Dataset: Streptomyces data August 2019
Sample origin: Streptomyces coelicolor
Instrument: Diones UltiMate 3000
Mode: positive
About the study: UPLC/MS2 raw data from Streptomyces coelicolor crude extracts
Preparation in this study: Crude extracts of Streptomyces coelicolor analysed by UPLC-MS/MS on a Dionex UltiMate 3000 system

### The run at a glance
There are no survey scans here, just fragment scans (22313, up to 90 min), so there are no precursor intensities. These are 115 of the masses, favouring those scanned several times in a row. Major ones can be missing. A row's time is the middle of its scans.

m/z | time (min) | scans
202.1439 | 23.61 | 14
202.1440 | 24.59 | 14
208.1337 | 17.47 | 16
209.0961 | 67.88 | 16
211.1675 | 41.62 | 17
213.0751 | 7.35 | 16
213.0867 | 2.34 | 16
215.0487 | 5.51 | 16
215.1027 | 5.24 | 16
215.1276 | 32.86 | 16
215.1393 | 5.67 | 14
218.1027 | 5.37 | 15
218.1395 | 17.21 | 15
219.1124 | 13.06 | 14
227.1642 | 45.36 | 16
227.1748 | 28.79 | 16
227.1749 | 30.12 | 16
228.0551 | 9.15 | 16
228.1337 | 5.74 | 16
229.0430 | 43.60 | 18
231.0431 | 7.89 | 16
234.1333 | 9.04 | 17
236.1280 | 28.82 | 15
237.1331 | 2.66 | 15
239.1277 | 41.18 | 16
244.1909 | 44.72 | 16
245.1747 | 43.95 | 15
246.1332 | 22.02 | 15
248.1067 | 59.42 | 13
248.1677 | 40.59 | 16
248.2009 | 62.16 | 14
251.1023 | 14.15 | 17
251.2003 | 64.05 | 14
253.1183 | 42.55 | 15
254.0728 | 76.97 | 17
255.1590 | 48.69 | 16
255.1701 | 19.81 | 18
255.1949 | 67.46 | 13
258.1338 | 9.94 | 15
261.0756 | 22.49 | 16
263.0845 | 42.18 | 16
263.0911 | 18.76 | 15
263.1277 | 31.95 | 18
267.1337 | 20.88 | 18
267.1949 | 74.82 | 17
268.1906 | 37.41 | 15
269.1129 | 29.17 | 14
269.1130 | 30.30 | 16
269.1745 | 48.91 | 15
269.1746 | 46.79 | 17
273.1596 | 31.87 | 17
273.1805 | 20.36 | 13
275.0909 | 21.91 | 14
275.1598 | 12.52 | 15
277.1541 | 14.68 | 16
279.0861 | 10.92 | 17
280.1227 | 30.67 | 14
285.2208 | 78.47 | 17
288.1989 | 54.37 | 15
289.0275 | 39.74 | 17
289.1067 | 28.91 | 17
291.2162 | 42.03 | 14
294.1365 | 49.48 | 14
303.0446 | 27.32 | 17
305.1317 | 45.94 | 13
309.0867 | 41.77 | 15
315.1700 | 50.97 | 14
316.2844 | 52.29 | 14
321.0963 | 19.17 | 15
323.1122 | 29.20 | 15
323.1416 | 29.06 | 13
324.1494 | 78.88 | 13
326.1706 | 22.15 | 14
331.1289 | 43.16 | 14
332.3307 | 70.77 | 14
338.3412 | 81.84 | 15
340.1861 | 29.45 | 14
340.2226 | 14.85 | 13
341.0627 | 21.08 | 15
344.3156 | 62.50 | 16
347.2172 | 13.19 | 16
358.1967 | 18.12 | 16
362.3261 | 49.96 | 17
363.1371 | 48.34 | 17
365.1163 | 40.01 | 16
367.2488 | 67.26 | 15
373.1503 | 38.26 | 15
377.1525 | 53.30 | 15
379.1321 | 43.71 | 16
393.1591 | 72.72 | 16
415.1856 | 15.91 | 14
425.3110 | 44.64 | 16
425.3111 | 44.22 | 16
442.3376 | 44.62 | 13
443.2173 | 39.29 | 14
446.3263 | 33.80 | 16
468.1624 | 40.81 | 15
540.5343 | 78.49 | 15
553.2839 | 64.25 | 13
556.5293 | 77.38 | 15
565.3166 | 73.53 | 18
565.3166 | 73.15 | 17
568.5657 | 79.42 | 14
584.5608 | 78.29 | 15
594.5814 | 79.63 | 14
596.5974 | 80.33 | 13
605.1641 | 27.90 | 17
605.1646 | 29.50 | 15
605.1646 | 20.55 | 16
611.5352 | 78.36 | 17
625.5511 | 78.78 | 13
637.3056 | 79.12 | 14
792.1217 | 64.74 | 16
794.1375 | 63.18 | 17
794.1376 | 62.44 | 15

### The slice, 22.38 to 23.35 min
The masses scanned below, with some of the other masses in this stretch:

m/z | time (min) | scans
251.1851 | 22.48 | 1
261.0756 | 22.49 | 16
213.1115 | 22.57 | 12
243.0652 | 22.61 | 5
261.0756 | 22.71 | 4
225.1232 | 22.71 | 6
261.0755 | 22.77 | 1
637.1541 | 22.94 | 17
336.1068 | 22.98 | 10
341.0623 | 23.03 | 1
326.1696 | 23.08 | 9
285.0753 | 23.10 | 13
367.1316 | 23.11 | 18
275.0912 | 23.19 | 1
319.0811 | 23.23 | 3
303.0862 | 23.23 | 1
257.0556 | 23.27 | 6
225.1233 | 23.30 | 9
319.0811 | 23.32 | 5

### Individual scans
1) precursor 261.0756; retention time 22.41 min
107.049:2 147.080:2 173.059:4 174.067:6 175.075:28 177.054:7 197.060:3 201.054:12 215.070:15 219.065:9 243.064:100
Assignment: Ion C14H13O5+, likely [M+H]+ of C14H12O5; structure open.
Possible structures for C14H12O5 [M+H]+ (probability):
  12% O=C1CC(O)Cc2cc3cc(O)cc(O)c3c(O)c21 (in silico)
  4% CC(=O)c1c(O)cccc1Cc1cc(O)cc(=O)o1 (in silico)
  84% other
Assigned peaks:
  173.059 = C11H9O2+ (loss of C3H4O3)
  175.075 = C11H11O2+ (loss of C3H2O3)
  177.054 = C10H9O3+ (loss of C4H4O2)
  201.054 = C12H9O3+ (loss of C2H4O2)
  215.070 = C13H11O3+ (loss of CH2O2)
  219.065 = C12H11O4+ (loss of C2H2O)
  243.064 = C14H11O4+ (loss of H2O)

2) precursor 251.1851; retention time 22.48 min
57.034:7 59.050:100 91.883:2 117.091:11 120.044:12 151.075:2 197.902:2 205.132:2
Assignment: [M+H]+ of C12H26O5; best candidate, uncertain: Tetrapropylene glycol, CC(O)COC(C)COC(C)COC(C)CO. Class: Organooxygen compounds.
Possible structures for C12H26O5 [M+H]+ (probability):
  51% Tetrapropylene glycol, CC(O)COC(C)COC(C)COC(C)CO
  7% CC(O)COCC(C)OC(C)COCC(C)O
  6% 1-[2-[2-(2-hydroxypropoxy)propoxy]propoxy]propan-2-ol, CC(O)COCC(C)OCC(C)OCC(C)O
  4% 3-[3-[3-(3-hydroxypropoxy)propoxy]propoxy]propan-1-ol, OCCCOCCCOCCCOCCCO
  32% other
Assigned peaks:
  57.034 = C3H5O+
  59.050 = C3H7O+
  117.091 = C6H13O2+

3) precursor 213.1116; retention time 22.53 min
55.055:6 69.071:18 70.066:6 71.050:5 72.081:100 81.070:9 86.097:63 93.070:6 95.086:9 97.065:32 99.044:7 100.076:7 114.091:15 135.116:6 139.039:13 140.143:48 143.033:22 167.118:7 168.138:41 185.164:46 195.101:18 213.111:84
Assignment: Neutral losses: H2O to 195.101. Low-mass fragments fit 135.116 C10H15+, 99.044 C5H7O2+, 97.065 C6H9O+, 95.086 C7H11+, 93.070 C7H9+, 81.070 C6H9+, 72.081 C4H10N+, 71.050 C4H7O+, 70.066 C4H8N+, 69.071 C5H9+, 55.055 C4H7+. Formula: undetermined. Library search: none.

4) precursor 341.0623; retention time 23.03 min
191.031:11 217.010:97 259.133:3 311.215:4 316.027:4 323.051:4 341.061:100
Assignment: [M+Na]+ of C16H14O7; best candidate, uncertain: SEK-4b, Cc1cc(O)cc2c1C(=O)CC(O)(Cc1cc(O)cc(=O)o1)O2.
Possible structures for C16H14O7 [M+Na]+ (probability):
  63% SEK-4b, Cc1cc(O)cc2c1C(=O)CC(O)(Cc1cc(O)cc(=O)o1)O2
  37% other
Assigned peaks:
  191.031 = C8H8NaO4+
  217.010 = C9H6NaO5+
  341.061 = C16H14NaO7+ (precursor)

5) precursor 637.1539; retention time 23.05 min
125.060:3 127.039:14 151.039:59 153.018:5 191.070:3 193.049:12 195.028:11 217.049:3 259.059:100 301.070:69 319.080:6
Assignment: Ion formula probably C32H29O14+.
Assigned peaks:
  127.039 = C6H7O3+
  151.039 = C8H7O3+
  153.018 = C7H5O4+
  193.049 = C10H9O4+
  195.028 = C9H7O5+
  259.059 = C14H11O5+
  301.070 = C16H13O6+
  319.080 = C16H15O7+

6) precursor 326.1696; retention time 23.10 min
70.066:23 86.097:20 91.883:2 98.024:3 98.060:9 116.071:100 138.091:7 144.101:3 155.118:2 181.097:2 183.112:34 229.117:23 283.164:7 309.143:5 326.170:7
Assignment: Ion C15H24N3O5+, likely [M+H]+ of C15H23N3O5; structure open.
Assigned peaks:
  70.066 = C4H8N+
  86.097 = C5H12N+
  98.060 = C5H8NO+
  116.071 = C5H10NO2+
  138.091 = C8H12NO+
  183.112 = C9H15N2O2+
  229.117 = C10H17N2O4+ (loss of C5H7NO)
  283.164 = C14H23N2O4+ (loss of HNCO)
  309.143 = C15H21N2O5+ (loss of NH3)
  326.170 = C15H24N3O5+ (precursor)

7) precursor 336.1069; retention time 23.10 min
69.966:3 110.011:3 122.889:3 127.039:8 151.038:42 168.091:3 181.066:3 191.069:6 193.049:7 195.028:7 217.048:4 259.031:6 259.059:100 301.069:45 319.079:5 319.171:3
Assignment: Elutes with scan 4, and the two masses fit one molecule, C16H14O7, as [M+Na]+ there and [M+NH4]+ here. [M+NH4]+ of C16H14O7, probably SEK-4b, Cc1cc(O)cc2c1C(=O)CC(O)(Cc1cc(O)cc(=O)o1)O2. Class: Benzopyrans.
Possible structures for C16H14O7 [M+NH4]+ (probability):
  70% SEK-4b, Cc1cc(O)cc2c1C(=O)CC(O)(Cc1cc(O)cc(=O)o1)O2
  4% CC1(O)CC(=O)c2c(Cc3cc(O)cc(=O)o3)cc(O)cc2O1
  26% other
Assigned peaks:
  127.039 = C6H7O3+ from *Cc1cc(O)cc(=O)o1
  151.038 = C8H7O3+
  191.069 = C11H11O3+
  193.049 = C10H9O4+ from *C1(O)CC(=O)c2c(C)cc(O)cc2O1
  195.028 = C9H7O5+
  217.048 = C12H9O4+
  259.059 = C14H11O5+ (loss of C2H7NO2)
  301.069 = C16H13O6+ (loss of H2O + NH3)
  319.079 = C16H15O7+ (loss of NH3)

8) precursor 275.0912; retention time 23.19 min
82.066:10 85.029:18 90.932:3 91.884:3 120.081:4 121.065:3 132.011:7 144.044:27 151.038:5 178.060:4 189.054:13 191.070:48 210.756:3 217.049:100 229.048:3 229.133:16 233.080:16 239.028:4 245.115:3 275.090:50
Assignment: Ion C15H15O5+, likely [M+H]+ of C15H14O5; structure open.
Possible structures for C15H14O5 [M+H]+ (probability):
  16% CC(=O)CC(=O)c1c(C)cc2cc(O)cc(O)c2c1O
  5% 3,6,9-trihydroxy-3,7-dimethyl-2H-benzo[f]chromen-1-one, Cc1cc(O)cc2c3c(cc(O)c12)OC(C)(O)CC3=O
  79% other
Assigned peaks:
  85.029 = C4H5O2+
  151.038 = C8H7O3+
  189.054 = C11H9O3+ (loss of C4H6O2)
  191.070 = C11H11O3+ (loss of C4H4O2)
  217.049 = C12H9O4+ (loss of C3H6O)
  233.080 = C13H13O4+ (loss of C2H2O)
  275.090 = C15H15O5+ (precursor)

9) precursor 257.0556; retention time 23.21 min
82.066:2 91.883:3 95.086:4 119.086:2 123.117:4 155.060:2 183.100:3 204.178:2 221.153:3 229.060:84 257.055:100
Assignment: Neutral losses: CO to 229.060. Candidate ion formulas, none certain: C13H9N2O4+ 0.72. Top candidate: [M+H]+ of C13H8N2O4. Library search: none.

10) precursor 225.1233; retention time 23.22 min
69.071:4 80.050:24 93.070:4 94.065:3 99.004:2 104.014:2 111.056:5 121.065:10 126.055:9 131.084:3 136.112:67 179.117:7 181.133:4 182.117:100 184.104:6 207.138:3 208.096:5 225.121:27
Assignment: Ion C11H17N2O3+, likely [M+H]+ of C11H16N2O3; structure open. Class: Carboxylic acids and derivatives.
Assigned peaks:
  80.050 = C5H6N+
  111.056 = C5H7N2O+
  121.065 = C8H9O+
  126.055 = C6H8NO2+ (loss of C5H9NO)
  136.112 = C9H14N+ (loss of C2H3NO3)
  179.117 = C10H15N2O+ (loss of CH2O2)
  182.117 = C10H16NO2+ (loss of HNCO)
  208.096 = C11H14NO3+ (loss of NH3)
  225.121 = C11H17N2O3+ (precursor)

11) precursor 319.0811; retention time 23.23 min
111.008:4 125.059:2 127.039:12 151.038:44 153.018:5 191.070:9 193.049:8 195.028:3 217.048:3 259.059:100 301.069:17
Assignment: [M+H]+, C16H14O7, Cc1cc(O)cc2c1C(=O)CC(O)(Cc1cc(=O)cc(O)o1)O2, Octoketide 4b [level 2].
Assigned peaks:
  111.008 = C5H3O3+ from *c1cc(=O)cc(O)o1
  125.059 = C7H9O2+
  127.039 = C6H7O3+ from *Cc1cc(=O)cc(O)o1
  151.038 = C8H7O3+
  153.018 = C7H5O4+
  191.070 = C11H11O3+
  193.049 = C10H9O4+ from *C1(O)CC(=O)c2c(C)cc(O)cc2O1
  195.028 = C9H7O5+
  217.048 = C12H9O4+
  259.059 = C14H11O5+ (loss of C2H4O2)
  301.069 = C16H13O6+ (loss of H2O)

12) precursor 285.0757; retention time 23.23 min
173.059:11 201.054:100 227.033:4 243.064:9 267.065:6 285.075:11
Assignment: Ion C16H13O5+, likely [M+H]+ of C16H12O5; structure open.
Possible structures for C16H12O5 [M+H]+ (probability):
  36% 5-[(4-hydroxy-6-oxopyran-2-yl)methyl]-2-methylchromen-4-one, Cc1cc(=O)c2c(Cc3cc(O)cc(=O)o3)cccc2o1
  12% Dehydromutactin, Cc1cc(O)c2c(O)cccc2c1-c1cc(O)cc(=O)o1
  52% other
Assigned peaks:
  173.059 = C11H9O2+
  201.054 = C12H9O3+ (loss of C4H4O2)
  243.064 = C14H11O4+ (loss of C2H2O)
  267.065 = C16H11O4+ (loss of H2O)
  285.075 = C16H13O5+ (precursor)

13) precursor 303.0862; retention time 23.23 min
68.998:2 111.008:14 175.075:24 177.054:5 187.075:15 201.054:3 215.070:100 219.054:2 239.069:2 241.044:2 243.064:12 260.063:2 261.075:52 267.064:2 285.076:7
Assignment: Ion C16H15O6+, likely [M+H]+ of C16H14O6; structure open.
Possible structures for C16H14O6 [M+H]+ (probability):
  26% CC1(O)CC(=O)c2c(Cc3cc(O)cc(=O)o3)cccc2O1
  11% Mutactin, Cc1cc(O)c2c(c1-c1cc(=O)cc(O)o1)CC(O)CC2=O
  11% CC1(O)CC(=O)c2c(O)cccc2C1c1cc(O)cc(=O)o1
  52% other
Assigned peaks:
  111.008 = C5H3O3+
  175.075 = C11H11O2+
  177.054 = C10H9O3+
  187.075 = C12H11O2+
  215.070 = C13H11O3+ (loss of C3H4O3)
  243.064 = C14H11O4+ (loss of C2H4O2)
  261.075 = C14H13O5+ (loss of C2H2O)
  285.076 = C16H13O5+ (loss of H2O)

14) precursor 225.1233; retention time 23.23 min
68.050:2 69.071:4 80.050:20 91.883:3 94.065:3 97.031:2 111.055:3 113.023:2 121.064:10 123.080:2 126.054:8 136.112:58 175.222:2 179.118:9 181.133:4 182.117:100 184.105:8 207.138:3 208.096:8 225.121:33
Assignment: Ion C11H17N2O3+, likely [M+H]+ of C11H16N2O3; structure open. Class: Carboxylic acids and derivatives.
Assigned peaks:
  80.050 = C5H6N+
  121.064 = C8H9O+
  126.054 = C6H8NO2+ (loss of C5H9NO)
  136.112 = C9H14N+ (loss of C2H3NO3)
  179.118 = C10H15N2O+ (loss of CH2O2)
  182.117 = C10H16NO2+ (loss of HNCO)
  208.096 = C11H14NO3+ (loss of NH3)
  225.121 = C11H17N2O3+ (precursor)

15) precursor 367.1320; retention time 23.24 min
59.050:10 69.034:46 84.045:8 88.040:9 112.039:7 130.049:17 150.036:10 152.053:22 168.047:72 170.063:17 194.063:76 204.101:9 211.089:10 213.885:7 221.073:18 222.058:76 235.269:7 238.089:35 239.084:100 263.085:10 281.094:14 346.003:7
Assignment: Ion C17H23N2O5S+, likely [M+H]+ of C17H22N2O5S; structure open. Class: Carboxylic acids and derivatives.
Assigned peaks:
  59.050 = C3H7O+
  69.034 = C4H5O+
  84.045 = C4H6NO+
  88.040 = C3H6NO2+
  112.039 = C5H6NO2+
  130.049 = C5H8NO3+
  150.036 = C8H8NS+
  152.053 = C8H10NS+
  168.047 = C8H10NOS+
  170.063 = C8H12NOS+
  194.063 = C10H12NOS+
  204.101 = C12H14NO2+
  211.089 = C10H15N2OS+
  221.073 = C11H13N2OS+
  222.058 = C11H12NO2S+
  238.089 = C12H16NO2S+
  239.084 = C11H15N2O2S+
  263.085 = C13H15N2O2S+
  281.094 = C13H17N2O3S+ (loss of C4H6O2)

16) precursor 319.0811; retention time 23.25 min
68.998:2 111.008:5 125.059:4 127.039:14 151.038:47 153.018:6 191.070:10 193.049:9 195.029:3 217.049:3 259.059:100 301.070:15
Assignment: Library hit: Octoketide 4b; C16H14O7; [M+H]+; Oc1cc(=O)cc(CC2(O)CC(=O)c3c(C)cc(O)cc3O2)o1.
Assigned peaks:
  68.998 = C3HO2+
  111.008 = C5H3O3+ from *c1cc(=O)cc(O)o1
  125.059 = C7H9O2+
  127.039 = C6H7O3+ from *Cc1cc(=O)cc(O)o1
  151.038 = C8H7O3+
  153.018 = C7H5O4+
  191.070 = C11H11O3+
  193.049 = C10H9O4+ from *C1(O)CC(=O)c2c(C)cc(O)cc2O1
  195.029 = C9H7O5+
  217.049 = C12H9O4+
  259.059 = C14H11O5+ (loss of C2H4O2)
  301.070 = C16H13O6+ (loss of H2O)

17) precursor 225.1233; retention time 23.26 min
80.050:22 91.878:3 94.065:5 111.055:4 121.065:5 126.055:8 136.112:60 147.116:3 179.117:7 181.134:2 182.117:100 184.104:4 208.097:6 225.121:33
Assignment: Ion C11H17N2O3+, likely [M+H]+ of C11H16N2O3; structure open. Class: Carboxylic acids and derivatives.
Assigned peaks:
  80.050 = C5H6N+
  94.065 = C6H8N+
  121.065 = C8H9O+
  126.055 = C6H8NO2+ (loss of C5H9NO)
  136.112 = C9H14N+ (loss of C2H3NO3)
  179.117 = C10H15N2O+ (loss of CH2O2)
  182.117 = C10H16NO2+ (loss of HNCO)
  208.097 = C11H14NO3+ (loss of NH3)
  225.121 = C11H17N2O3+ (precursor)

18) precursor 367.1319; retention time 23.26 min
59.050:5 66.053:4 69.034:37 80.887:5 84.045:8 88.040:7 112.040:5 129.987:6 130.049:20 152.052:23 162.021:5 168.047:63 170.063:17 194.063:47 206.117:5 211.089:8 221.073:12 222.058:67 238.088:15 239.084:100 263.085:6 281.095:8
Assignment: Ion C17H23N2O5S+, likely [M+H]+ of C17H22N2O5S; structure open. Class: Carboxylic acids and derivatives.
Assigned peaks:
  59.050 = C3H7O+
  69.034 = C4H5O+
  84.045 = C4H6NO+
  88.040 = C3H6NO2+
  112.040 = C5H6NO2+
  130.049 = C5H8NO3+
  152.052 = C8H10NS+
  168.047 = C8H10NOS+
  170.063 = C8H12NOS+
  194.063 = C10H12NOS+
  206.117 = C12H16NO2+
  211.089 = C10H15N2OS+
  221.073 = C11H13N2OS+
  222.058 = C11H12NO2S+
  238.088 = C12H16NO2S+
  239.084 = C11H15N2O2S+
  263.085 = C13H15N2O2S+
  281.095 = C13H17N2O3S+ (loss of C4H6O2)

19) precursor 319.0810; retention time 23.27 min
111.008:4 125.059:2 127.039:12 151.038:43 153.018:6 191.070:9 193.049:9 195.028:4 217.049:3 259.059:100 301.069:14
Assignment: [M+H]+ of Octoketide 4b (C16H14O7); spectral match. Cc1cc(O)cc2c1C(=O)CC(O)(Cc1cc(=O)cc(O)o1)O2. (Organoheterocyclic compounds / Benzopyrans).
Assigned peaks:
  111.008 = C5H3O3+ from *c1cc(=O)cc(O)o1
  125.059 = C7H9O2+
  127.039 = C6H7O3+ from *Cc1cc(=O)cc(O)o1
  151.038 = C8H7O3+
  153.018 = C7H5O4+
  191.070 = C11H11O3+
  193.049 = C10H9O4+ from *C1(O)CC(=O)c2c(C)cc(O)cc2O1
  195.028 = C9H7O5+
  217.049 = C12H9O4+
  259.059 = C14H11O5+ (loss of C2H4O2)
  301.069 = C16H13O6+ (loss of H2O)

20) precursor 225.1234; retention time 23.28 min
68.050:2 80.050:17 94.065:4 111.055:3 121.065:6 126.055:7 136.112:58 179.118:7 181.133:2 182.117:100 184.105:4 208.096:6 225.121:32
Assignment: Ion C11H17N2O3+, likely [M+H]+ of C11H16N2O3; structure open. Class: Carboxylic acids and derivatives.
Assigned peaks:
  80.050 = C5H6N+
  121.065 = C8H9O+
  126.055 = C6H8NO2+ (loss of C5H9NO)
  136.112 = C9H14N+ (loss of C2H3NO3)
  179.118 = C10H15N2O+ (loss of CH2O2)
  182.117 = C10H16NO2+ (loss of HNCO)
  208.096 = C11H14NO3+ (loss of NH3)
  225.121 = C11H17N2O3+ (precursor)

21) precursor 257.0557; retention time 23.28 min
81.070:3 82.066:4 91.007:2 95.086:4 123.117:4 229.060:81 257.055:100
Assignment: Ion C13H9N2O4+; neutral C13H8N2O4, RDBE 11; structure open.
Assigned peaks:
  229.060 = C12H9N2O3+ (loss of CO)
  257.055 = C13H9N2O4+ (precursor)

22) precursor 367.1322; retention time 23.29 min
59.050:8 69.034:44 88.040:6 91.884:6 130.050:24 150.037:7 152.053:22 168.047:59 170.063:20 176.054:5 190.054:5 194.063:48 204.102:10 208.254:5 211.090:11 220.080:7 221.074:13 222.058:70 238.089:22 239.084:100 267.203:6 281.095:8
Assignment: Ion C17H23N2O5S+, likely [M+H]+ of C17H22N2O5S; structure open. Class: Carboxylic acids and derivatives.
Assigned peaks:
  59.050 = C3H7O+
  69.034 = C4H5O+
  88.040 = C3H6NO2+
  130.050 = C5H8NO3+
  150.037 = C8H8NS+
  152.053 = C8H10NS+
  168.047 = C8H10NOS+
  170.063 = C8H12NOS+
  176.054 = C6H10NO5+
  190.054 = C7H12NO3S+
  194.063 = C10H12NOS+
  204.102 = C12H14NO2+
  211.090 = C10H15N2OS+
  220.080 = C12H14NOS+
  221.074 = C11H13N2OS+
  222.058 = C11H12NO2S+
  238.089 = C12H16NO2S+
  239.084 = C11H15N2O2S+
  281.095 = C13H17N2O3S+ (loss of C4H6O2)

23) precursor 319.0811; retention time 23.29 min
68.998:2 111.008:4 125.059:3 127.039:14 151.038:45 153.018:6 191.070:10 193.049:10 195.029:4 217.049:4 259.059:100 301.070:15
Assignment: Octoketide 4b, C16H14O7, [M+H]+, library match (level 2). SMILES Cc1cc(O)cc2c1C(=O)CC(O)(Cc1cc(=O)cc(O)o1)O2. (Organoheterocyclic compounds > Benzopyrans).
Assigned peaks:
  68.998 = C3HO2+
  111.008 = C5H3O3+ from *c1cc(=O)cc(O)o1
  125.059 = C7H9O2+
  127.039 = C6H7O3+ from *Cc1cc(=O)cc(O)o1
  151.038 = C8H7O3+
  153.018 = C7H5O4+
  191.070 = C11H11O3+
  193.049 = C10H9O4+ from *C1(O)CC(=O)c2c(C)cc(O)cc2O1
  195.029 = C9H7O5+
  217.049 = C12H9O4+
  259.059 = C14H11O5+ (loss of C2H4O2)
  301.070 = C16H13O6+ (loss of H2O)

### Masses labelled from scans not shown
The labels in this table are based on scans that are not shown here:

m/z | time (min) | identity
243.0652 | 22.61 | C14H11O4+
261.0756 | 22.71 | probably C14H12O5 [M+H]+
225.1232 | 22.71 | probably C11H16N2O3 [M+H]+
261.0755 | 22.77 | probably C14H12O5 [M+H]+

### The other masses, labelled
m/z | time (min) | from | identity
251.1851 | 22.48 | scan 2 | tentatively Tetrapropylene glycol, C12H26O5 [M+H]+, usually a lab contaminant
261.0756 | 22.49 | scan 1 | probably C14H12O5 [M+H]+
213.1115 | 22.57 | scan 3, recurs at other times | no label (perhaps background, or a peak's tail)
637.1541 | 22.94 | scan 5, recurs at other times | tentatively C32H29O14+ (perhaps background, or a peak's tail)
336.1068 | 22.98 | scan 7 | likely SEK-4b, C16H14O7 [M+NH4]+
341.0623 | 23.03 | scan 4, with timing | probably [M+Na]+ of the molecule that gives 336.1068 (likely SEK-4b)
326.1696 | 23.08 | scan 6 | probably C15H23N3O5 [M+H]+
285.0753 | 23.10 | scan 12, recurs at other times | probably C16H12O5 [M+H]+ (perhaps background, or a peak's tail)
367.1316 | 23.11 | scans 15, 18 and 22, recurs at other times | probably C17H22N2O5S [M+H]+ (perhaps background, or a peak's tail)
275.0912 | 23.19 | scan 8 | probably C15H14O5 [M+H]+
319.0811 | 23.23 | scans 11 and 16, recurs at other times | putatively Octoketide 4b, C16H14O7 [M+H]+ (perhaps background, or a peak's tail)
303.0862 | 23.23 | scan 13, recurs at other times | probably C16H14O6 [M+H]+ (perhaps background, or a peak's tail)
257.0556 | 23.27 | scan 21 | C13H9N2O4+
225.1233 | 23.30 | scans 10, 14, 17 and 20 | probably C11H16N2O3 [M+H]+
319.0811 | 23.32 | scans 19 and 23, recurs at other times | putatively Octoketide 4b, C16H14O7 [M+H]+ (perhaps background, or a peak's tail)

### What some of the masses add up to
- At 22.98 min, 2 masses probably come from one molecule, likely SEK-4b (C16H14O7): 336.1068 [M+NH4]+ and 341.0623 [M+Na]+.